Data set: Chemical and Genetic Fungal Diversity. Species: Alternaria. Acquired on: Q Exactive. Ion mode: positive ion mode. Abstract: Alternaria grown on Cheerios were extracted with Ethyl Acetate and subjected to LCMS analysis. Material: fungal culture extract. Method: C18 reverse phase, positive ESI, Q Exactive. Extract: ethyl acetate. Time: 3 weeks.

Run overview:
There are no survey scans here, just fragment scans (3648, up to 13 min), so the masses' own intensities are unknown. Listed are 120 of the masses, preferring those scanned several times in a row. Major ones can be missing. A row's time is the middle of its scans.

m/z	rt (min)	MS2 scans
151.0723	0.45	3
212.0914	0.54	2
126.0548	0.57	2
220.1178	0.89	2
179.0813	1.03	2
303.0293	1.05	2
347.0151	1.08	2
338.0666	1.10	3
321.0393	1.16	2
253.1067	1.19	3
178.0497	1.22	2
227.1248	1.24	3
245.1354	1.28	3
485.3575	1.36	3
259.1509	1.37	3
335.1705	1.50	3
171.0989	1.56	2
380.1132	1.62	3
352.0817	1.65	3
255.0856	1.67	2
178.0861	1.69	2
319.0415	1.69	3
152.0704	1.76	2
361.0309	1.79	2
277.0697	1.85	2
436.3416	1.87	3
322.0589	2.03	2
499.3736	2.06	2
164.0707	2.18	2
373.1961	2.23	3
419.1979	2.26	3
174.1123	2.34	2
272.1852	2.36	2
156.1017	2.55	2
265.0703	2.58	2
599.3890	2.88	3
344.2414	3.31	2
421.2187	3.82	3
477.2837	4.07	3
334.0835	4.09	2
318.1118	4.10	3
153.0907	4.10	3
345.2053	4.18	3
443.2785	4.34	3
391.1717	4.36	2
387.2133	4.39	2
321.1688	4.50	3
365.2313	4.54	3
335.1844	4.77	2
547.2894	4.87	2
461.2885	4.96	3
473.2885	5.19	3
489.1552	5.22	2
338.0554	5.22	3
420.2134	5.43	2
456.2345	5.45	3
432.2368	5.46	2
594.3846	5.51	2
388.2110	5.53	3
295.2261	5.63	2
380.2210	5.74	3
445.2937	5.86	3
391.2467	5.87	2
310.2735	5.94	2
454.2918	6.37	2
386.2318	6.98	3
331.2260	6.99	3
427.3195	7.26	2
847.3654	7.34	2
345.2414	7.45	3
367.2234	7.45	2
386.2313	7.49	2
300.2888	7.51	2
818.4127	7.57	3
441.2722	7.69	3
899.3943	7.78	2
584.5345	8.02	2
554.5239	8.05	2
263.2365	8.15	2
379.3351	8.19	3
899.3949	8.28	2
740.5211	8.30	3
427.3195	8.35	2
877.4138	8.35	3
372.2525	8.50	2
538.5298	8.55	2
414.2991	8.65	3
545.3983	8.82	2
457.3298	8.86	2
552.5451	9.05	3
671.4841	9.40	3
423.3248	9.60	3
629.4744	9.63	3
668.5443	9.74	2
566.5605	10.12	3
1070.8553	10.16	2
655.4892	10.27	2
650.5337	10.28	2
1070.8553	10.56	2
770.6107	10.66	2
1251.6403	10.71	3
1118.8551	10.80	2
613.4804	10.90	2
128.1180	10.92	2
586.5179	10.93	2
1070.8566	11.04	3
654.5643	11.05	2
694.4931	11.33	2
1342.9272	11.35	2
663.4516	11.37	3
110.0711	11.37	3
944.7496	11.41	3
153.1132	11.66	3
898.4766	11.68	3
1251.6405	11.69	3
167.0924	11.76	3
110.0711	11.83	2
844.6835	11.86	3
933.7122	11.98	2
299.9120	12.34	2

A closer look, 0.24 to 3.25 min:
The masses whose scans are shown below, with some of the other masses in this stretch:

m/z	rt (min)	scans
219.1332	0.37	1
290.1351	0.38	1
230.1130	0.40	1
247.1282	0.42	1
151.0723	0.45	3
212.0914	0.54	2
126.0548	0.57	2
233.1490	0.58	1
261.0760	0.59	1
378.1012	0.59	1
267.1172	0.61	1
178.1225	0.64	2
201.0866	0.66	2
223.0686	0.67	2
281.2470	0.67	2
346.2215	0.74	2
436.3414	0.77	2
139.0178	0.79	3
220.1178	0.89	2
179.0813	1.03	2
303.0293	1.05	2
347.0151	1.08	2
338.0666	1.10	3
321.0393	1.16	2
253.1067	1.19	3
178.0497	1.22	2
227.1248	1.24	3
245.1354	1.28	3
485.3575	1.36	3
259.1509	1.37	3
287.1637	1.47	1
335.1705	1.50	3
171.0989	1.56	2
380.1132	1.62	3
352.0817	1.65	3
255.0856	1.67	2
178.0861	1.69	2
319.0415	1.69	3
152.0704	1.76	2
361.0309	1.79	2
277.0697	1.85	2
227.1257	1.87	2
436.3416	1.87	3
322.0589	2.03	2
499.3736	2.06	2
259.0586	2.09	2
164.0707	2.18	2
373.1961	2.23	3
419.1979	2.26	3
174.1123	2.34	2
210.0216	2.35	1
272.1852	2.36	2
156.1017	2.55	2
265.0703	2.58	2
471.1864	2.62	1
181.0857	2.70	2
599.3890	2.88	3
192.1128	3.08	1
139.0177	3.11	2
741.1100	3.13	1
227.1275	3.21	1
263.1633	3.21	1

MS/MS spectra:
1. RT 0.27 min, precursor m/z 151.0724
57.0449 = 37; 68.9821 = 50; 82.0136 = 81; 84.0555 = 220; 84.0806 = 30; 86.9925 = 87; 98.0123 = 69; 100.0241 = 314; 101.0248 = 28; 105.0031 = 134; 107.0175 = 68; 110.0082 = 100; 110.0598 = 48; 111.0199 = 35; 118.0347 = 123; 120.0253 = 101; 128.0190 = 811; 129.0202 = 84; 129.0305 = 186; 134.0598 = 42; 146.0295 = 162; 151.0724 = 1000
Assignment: Small ions: 110.0598 C6H8NO+, 84.0555 C3H6N3+.

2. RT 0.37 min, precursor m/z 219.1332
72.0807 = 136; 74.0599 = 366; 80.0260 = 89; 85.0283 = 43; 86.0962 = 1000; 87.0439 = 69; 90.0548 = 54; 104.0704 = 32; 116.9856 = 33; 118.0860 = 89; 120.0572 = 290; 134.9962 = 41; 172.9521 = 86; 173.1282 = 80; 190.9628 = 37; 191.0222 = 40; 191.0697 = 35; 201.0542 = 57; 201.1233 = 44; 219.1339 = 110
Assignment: C9H19N2O4+; most likely C9H18N2O4 as [M+H]+. No structure assigned. Confidence 0.96. Class: Carboxylic acids and derivatives.
Ranked candidates for C9H18N2O4 [M+H]+: Leu-Ser, CC(C)CC(N)C(=O)NC(CO)C(=O)O 0.14; isoleucylserine, CCC(C)C(N)C(=O)NC(CO)C(=O)O 0.07; not listed 0.79
Annotated peaks: 72.0807 C4H10N+; 74.0599 C3H8NO+; 85.0283 C4H5O2+; 86.0962 C5H12N+; 87.0439 C4H7O2+; 90.0548 C3H8NO2+; 118.0860 C5H12NO2+; 120.0572 C8H8O+•; 173.1282 C8H17N2O2+; 201.1233 C9H17N2O3+; 219.1339 C9H19N2O4+ precursor

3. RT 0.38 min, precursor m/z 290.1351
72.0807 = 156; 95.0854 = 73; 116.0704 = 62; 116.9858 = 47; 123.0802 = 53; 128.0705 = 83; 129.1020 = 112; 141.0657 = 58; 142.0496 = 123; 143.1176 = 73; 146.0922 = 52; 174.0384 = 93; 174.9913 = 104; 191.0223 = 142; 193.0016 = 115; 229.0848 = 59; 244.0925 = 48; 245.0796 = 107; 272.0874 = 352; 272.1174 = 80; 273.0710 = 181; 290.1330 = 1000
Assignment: Precursor loses C2H6O to 244.0925. Small ions: 146.0922 C5H12N3O2+, 143.1176 C7H15N2O+, 142.0496 C6H8NO3+, 141.0657 C6H9N2O2+, 129.1020 C6H13N2O+, 128.0705 C6H10NO2+, 123.0802 C8H11O+, 116.0704 C5H10NO2+, 95.0854 C7H11+, 72.0807 C4H10N+.

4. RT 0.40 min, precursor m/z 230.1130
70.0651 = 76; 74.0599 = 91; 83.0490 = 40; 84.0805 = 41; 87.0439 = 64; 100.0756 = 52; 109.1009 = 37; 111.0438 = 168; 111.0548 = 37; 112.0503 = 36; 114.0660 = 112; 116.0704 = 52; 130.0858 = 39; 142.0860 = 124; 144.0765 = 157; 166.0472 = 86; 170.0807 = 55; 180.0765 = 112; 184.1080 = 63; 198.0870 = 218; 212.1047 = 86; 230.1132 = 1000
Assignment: Composition C9H16N3O4+; not identified further. Confidence 0.98.
Annotated peaks: 70.0651 C4H8N+; 74.0599 C3H8NO+; 83.0490 C5H7O+; 84.0805 C5H10N+; 87.0439 C4H7O2+; 100.0756 C5H10NO+; 109.1009 C8H13+; 111.0438 C6H7O2+; 111.0548 C5H7N2O+; 112.0503 C4H6N3O+; 114.0660 C4H8N3O+; 116.0704 C5H10NO2+; 130.0858 C6H12NO2+; 142.0860 C7H12NO2+; 144.0765 C5H10N3O2+; 170.0807 C8H12NO3+; 180.0765 C8H10N3O2+; 184.1080 C8H14N3O2+; 198.0870 C8H12N3O3+; 230.1132 C9H16N3O4+ precursor

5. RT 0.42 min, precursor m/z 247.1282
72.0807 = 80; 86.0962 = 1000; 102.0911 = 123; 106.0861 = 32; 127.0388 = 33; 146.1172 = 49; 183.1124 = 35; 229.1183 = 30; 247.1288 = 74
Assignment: C10H19N2O5+; most likely C10H18N2O5 as [M+H]+. No structure assigned. Confidence 0.94. Class: Carboxylic acids and derivatives.
Ranked candidates for C10H18N2O5 [M+H]+: Ile-Asp, CCC(C)C(N)C(=O)NC(CC(=O)O)C(=O)O 0.14; Leu-Asp, CC(C)CC(N)C(=O)NC(CC(=O)O)C(=O)O 0.12; Asp-Ile, CCC(C)C(NC(=O)C(N)CC(=O)O)C(=O)O 0.03; not listed 0.71
Annotated peaks: 72.0807 C4H10N+; 86.0962 C5H12N+; 102.0911 C5H12NO+; 146.1172 C7H16NO2+; 247.1288 C10H19N2O5+ precursor

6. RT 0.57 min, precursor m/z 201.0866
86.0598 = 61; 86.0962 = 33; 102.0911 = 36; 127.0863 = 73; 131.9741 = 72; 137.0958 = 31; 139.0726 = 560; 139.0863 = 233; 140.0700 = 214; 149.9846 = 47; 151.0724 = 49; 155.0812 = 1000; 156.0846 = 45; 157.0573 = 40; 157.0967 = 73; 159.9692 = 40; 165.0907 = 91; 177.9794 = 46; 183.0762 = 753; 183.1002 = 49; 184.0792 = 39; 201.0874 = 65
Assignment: C8H13N2O4+; most likely C8H12N2O4 as [M+H]+. No structure assigned. Confidence 0.77.
Annotated peaks: 86.0598 C4H8NO+; 127.0863 C6H11N2O+; 139.0863 C7H11N2O+; 140.0700 C7H10NO2+; 155.0812 C7H11N2O2+; 157.0967 C7H13N2O2+; 183.0762 C8H11N2O3+; 201.0874 C8H13N2O4+ precursor

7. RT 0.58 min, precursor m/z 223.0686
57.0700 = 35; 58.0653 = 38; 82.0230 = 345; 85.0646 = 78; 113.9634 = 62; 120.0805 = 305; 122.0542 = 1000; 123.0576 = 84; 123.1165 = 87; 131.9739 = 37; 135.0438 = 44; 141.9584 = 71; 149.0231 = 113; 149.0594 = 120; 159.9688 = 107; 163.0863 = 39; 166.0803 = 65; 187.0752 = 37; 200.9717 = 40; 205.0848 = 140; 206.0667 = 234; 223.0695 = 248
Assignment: Comes out with scan 6, and the two masses fit one molecule, C8H12N2O4, as [M+H]+ there and [M+Na]+ here. So this ion is probably C8H12N2NaO4+.

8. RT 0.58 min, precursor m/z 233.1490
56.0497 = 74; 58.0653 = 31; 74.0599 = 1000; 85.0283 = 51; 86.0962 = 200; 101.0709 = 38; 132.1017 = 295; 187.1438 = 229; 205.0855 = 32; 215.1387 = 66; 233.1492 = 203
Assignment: C10H21N2O4+; most likely C10H20N2O4 as [M+H]+. No structure assigned. Confidence 0.99. Class: Carboxylic acids and derivatives.
Annotated peaks: 56.0497 C3H6N+; 74.0599 C3H8NO+; 85.0283 C4H5O2+; 86.0962 C5H12N+; 132.1017 C6H14NO2+; 187.1438 C9H19N2O2+; 215.1387 C10H19N2O3+; 233.1492 C10H21N2O4+ precursor

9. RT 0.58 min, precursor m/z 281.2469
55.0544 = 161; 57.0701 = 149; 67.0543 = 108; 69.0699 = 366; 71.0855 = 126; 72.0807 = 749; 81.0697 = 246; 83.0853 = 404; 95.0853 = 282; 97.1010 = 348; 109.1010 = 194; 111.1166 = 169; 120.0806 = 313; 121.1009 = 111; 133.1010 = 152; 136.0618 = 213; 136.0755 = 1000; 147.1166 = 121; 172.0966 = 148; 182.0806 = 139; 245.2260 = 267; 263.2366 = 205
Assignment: Precursor loses H2O to 263.2366, 2 H2O to 245.2260. Small ions: 111.1166 C8H15+, 109.1010 C8H13+, 97.1010 C7H13+, 95.0853 C7H11+, 83.0853 C6H11+, 81.0697 C6H9+, 72.0807 C4H10N+, 71.0855 C5H11+, 69.0699 C5H9+, 67.0543 C5H7+, 57.0701 C4H9+, 55.0544 C4H7+.

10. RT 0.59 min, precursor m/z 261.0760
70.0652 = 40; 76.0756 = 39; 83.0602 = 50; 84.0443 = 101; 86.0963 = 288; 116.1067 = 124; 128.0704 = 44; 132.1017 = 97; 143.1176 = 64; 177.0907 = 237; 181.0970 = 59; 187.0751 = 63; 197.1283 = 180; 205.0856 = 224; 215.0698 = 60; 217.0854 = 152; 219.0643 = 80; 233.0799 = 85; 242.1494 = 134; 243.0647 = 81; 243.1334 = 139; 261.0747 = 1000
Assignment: Precursor loses H2O to 243.0647, CO2 to 217.0854, CH2O2 to 215.0698, C2H2O3 to 187.0751. Small ions: 132.1017 C6H14NO2+, 128.0704 C6H10NO2+, 116.1067 C6H14NO+, 86.0963 C5H12N+, 84.0443 C4H6NO+, 83.0602 C4H7N2+, 76.0756 C3H10NO+, 70.0652 C4H8N+. Commonly read as 86.0963 (leucine or isoleucine immonium), 84.0443 (glutamate or glutamine fragment), though other structures fit.

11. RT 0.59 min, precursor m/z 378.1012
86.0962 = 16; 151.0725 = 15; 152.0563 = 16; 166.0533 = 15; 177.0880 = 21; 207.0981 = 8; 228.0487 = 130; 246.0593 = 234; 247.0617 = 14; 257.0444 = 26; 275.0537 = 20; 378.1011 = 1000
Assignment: Ion formula probably C13H17N5NaO7+. Confidence 0.62.
Annotated peaks: 86.0962 C5H12N+; 151.0725 C7H12NaO2+; 152.0563 C5H6N5O+; 177.0880 C9H14NaO2+; 228.0487 C8H7N5NaO2+; 246.0593 C8H9N5NaO3+; 378.1011 C13H17N5NaO7+ precursor

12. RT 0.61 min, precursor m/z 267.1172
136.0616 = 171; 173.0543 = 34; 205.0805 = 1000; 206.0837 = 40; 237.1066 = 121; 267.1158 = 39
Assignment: C8H16N6NaO3+; most likely C8H16N6O3 as [M+Na]+. No structure assigned. Confidence 0.79.
Ranked candidates for C8H16N6O3 [M+Na]+: COCN(COC)c1nc(N)nc(NCO)n1 0.47; COCNc1nc(NCO)nc(NCOC)n1 0.10; COCNc1nc(N)nc(N(CO)COC)n1 0.05; not listed 0.38
Annotated peaks: 136.0616 C5H6N5+; 205.0805 C6H10N6NaO+; 237.1066 C7H14N6NaO2+; 267.1158 C8H16N6NaO3+ precursor

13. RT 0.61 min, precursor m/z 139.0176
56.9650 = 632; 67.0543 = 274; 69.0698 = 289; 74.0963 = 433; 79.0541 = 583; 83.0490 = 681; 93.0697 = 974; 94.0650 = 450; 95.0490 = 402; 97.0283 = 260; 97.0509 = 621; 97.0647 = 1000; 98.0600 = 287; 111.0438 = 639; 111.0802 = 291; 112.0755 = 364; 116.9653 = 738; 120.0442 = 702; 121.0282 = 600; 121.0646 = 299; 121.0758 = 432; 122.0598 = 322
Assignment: Unknown.

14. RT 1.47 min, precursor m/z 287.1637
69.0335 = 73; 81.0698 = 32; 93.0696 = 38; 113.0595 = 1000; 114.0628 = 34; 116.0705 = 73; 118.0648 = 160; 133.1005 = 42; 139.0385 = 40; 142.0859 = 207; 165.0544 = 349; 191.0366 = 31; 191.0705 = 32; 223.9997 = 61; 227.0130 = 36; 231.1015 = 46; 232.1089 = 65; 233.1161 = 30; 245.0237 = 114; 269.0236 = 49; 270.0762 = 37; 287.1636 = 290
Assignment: Composition C18H23O3+; not identified further. A better scan would help confirm this. Confidence 0.97.
Ranked candidates: COc1cc(C2C(C)C=CC3CC=CCC32)oc(=O)c1C as [M+H]+ (in silico) 0.06; prosolanapyrone II, CC=CC=CCCCCC=Cc1cc(OC)c(CO)c(=O)o1 as [M+H-H2O]+ 0.04; not listed 0.90
Annotated peaks: 69.0335 C4H5O+; 113.0595 C6H9O2+; 133.1005 C10H13+; 139.0385 C7H7O3+; 165.0544 C9H9O3+; 231.1015 C14H15O3+; 287.1636 C18H23O3+ precursor

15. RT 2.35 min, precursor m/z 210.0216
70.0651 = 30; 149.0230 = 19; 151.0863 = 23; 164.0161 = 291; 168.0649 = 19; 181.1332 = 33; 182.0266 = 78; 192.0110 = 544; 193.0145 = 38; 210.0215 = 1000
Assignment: C9H8NO3S+; most likely C9H7NO3S as [M+H]+. No structure assigned. Confidence 0.80.
Annotated peaks: 164.0161 C8H6NOS+; 182.0266 C8H8NO2S+; 192.0110 C9H6NO2S+; 210.0215 C9H8NO3S+ precursor

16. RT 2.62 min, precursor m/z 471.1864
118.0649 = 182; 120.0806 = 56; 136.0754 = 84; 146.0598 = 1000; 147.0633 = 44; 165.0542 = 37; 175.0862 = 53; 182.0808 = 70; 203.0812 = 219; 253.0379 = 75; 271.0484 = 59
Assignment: C23H27N4O7+; most likely C23H26N4O7 as [M+H]+. No structure assigned. Confidence 0.96. Class: Polypeptides.
Annotated peaks: 118.0649 C8H8N+; 120.0806 C8H10N+; 136.0754 C8H10NO+; 146.0598 C9H8NO+; 175.0862 C10H11N2O+; 182.0808 C9H12NO3+; 203.0812 C11H11N2O2+

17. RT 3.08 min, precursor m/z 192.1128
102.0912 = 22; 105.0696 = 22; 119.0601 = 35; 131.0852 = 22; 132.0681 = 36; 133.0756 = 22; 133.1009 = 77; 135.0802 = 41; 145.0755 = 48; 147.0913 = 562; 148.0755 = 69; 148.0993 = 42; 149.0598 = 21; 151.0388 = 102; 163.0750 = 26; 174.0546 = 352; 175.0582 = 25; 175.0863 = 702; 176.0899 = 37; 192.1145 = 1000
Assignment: Composition C10H14N3O+; not identified further. Confidence 0.97.
Annotated peaks: 119.0601 C7H7N2+; 135.0802 C9H11O+; 145.0755 C9H9N2+; 147.0913 C9H11N2+; 148.0755 C9H10NO+; 175.0863 C10H11N2O+; 192.1145 C10H14N3O+ precursor

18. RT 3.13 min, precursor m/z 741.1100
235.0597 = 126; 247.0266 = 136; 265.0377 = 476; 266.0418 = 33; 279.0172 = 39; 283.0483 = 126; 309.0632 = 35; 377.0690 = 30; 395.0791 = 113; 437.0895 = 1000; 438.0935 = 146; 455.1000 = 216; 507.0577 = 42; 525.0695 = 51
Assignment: Formula candidates: C34H29O17S+ 0.84. Top candidate: [M+H]+ of C34H28O17S. Assuming C34H29O17S+: fragment formulas: 525.0695 C22H21O13S+, 507.0577 C22H19O12S+, 437.0895 C20H21O9S+, 395.0791 C18H19O8S+, 283.0483 C9H15O8S+, 265.0377 C9H13O7S+, 247.0266 C9H11O6S+, 235.0597 C12H11O5+.

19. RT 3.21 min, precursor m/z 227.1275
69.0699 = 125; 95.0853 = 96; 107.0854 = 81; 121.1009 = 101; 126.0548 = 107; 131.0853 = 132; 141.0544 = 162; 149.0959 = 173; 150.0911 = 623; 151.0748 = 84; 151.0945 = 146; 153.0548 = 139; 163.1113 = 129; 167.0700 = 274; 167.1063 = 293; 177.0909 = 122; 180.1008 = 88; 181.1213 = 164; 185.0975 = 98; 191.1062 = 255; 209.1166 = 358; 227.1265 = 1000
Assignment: C12H19O4+; most likely C12H18O4 as [M+H]+. No structure assigned. Confidence 0.96.
Annotated peaks: 69.0699 C5H9+; 95.0853 C7H11+; 107.0854 C8H11+; 131.0853 C10H11+; 141.0544 C7H9O3+; 149.0959 C10H13O+; 151.0748 C9H11O2+; 153.0548 C8H9O3+; 163.1113 C11H15O+; 167.0700 C9H11O3+; 167.1063 C10H15O2+; 177.0909 C11H13O2+; 181.1213 C11H17O2+; 191.1062 C12H15O2+; 209.1166 C12H17O3+; 227.1265 C12H19O4+ precursor

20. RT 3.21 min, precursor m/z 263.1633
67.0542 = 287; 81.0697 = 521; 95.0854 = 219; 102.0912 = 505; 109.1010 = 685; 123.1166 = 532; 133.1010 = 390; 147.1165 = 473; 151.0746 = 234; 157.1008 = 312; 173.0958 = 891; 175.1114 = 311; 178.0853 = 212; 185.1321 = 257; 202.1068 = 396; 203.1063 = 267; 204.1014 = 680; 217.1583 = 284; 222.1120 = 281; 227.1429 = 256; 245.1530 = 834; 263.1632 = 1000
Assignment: Precursor loses H2O to 245.1530, 2 H2O to 227.1429, CH2O2 to 217.1583. Small ions: 157.1008 C12H13+, 147.1165 C11H15+, 133.1010 C10H13+, 123.1166 C9H15+, 109.1010 C8H13+, 102.0912 C5H12NO+, 95.0854 C7H11+, 81.0697 C6H9+, 67.0542 C5H7+.

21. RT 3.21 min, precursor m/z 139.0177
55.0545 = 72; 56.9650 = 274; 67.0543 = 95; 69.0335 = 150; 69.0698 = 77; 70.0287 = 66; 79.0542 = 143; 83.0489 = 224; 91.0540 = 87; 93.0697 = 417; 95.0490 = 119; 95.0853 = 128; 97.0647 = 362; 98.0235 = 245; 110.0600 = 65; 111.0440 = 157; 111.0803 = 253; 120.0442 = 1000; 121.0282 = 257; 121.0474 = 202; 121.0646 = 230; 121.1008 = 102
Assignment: Small ions: 55.0545 C4H7+.

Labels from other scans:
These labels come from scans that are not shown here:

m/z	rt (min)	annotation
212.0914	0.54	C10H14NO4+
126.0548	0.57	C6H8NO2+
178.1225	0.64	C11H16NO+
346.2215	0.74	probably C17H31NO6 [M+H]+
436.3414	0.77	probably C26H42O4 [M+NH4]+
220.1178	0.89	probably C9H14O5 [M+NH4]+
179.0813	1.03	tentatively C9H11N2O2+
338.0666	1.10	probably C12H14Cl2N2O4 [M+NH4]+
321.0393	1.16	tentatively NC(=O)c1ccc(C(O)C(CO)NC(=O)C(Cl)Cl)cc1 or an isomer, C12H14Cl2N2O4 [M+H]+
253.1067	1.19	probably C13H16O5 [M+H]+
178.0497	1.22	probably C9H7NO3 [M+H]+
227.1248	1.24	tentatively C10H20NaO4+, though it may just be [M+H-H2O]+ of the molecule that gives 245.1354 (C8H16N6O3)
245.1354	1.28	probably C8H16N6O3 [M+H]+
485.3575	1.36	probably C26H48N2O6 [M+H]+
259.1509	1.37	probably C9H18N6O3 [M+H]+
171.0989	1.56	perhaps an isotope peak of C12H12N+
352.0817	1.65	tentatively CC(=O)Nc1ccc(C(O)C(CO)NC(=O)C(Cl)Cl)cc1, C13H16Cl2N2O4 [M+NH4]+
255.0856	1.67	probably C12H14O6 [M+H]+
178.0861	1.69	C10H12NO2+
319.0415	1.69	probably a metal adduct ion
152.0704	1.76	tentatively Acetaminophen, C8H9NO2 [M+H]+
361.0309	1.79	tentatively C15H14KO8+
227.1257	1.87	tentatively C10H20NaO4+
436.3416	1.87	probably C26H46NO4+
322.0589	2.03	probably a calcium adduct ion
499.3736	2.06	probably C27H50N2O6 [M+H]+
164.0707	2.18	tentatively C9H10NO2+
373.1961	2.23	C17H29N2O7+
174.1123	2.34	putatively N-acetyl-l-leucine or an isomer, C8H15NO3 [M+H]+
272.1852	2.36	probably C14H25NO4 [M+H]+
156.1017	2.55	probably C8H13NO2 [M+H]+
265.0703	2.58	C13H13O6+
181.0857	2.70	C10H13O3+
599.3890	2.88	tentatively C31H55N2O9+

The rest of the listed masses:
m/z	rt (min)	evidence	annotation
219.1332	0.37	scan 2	probably C9H18N2O4 [M+H]+
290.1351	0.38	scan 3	unknown
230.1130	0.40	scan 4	C9H16N3O4+
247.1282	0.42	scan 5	probably C10H18N2O5 [M+H]+
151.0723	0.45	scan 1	unknown
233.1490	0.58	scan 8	probably C10H20N2O4 [M+H]+
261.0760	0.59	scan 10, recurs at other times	unknown (perhaps background, or a peak's tail)
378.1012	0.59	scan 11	tentatively C13H17N5NaO7+
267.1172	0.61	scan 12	probably C8H16N6O3 [M+Na]+
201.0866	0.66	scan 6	probably C8H12N2O4 [M+H]+
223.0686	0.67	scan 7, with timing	probably [M+Na]+ of the molecule that gives 201.0866 (C8H12N2O4)
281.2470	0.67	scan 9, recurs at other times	unknown (perhaps background, or a peak's tail)
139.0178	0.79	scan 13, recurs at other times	unknown (perhaps background, or a peak's tail)
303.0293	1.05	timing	probably [M+H-H2O]+ of the molecule that gives 338.0666 (C12H14Cl2N2O4)
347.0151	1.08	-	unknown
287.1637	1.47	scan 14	probably C18H23O3+
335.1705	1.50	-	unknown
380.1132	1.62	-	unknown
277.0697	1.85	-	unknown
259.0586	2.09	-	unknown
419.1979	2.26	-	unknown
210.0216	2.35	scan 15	probably C9H7NO3S [M+H]+
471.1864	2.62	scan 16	probably C23H26N4O7 [M+H]+
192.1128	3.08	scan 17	C10H14N3O+
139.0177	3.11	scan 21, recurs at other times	unknown (perhaps background, or a peak's tail)
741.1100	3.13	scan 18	unknown
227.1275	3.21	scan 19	probably C12H18O4 [M+H]+
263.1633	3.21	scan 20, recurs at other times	unknown (perhaps background, or a peak's tail)

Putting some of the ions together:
- At 0.66 min, 2 masses probably come from one molecule, C8H12N2O4: 201.0866 [M+H]+ and 223.0686 [M+Na]+.
- At 1.10 min, 2 masses probably come from one molecule, C12H14Cl2N2O4: 338.0666 [M+NH4]+ and 303.0293 [M+H-H2O]+.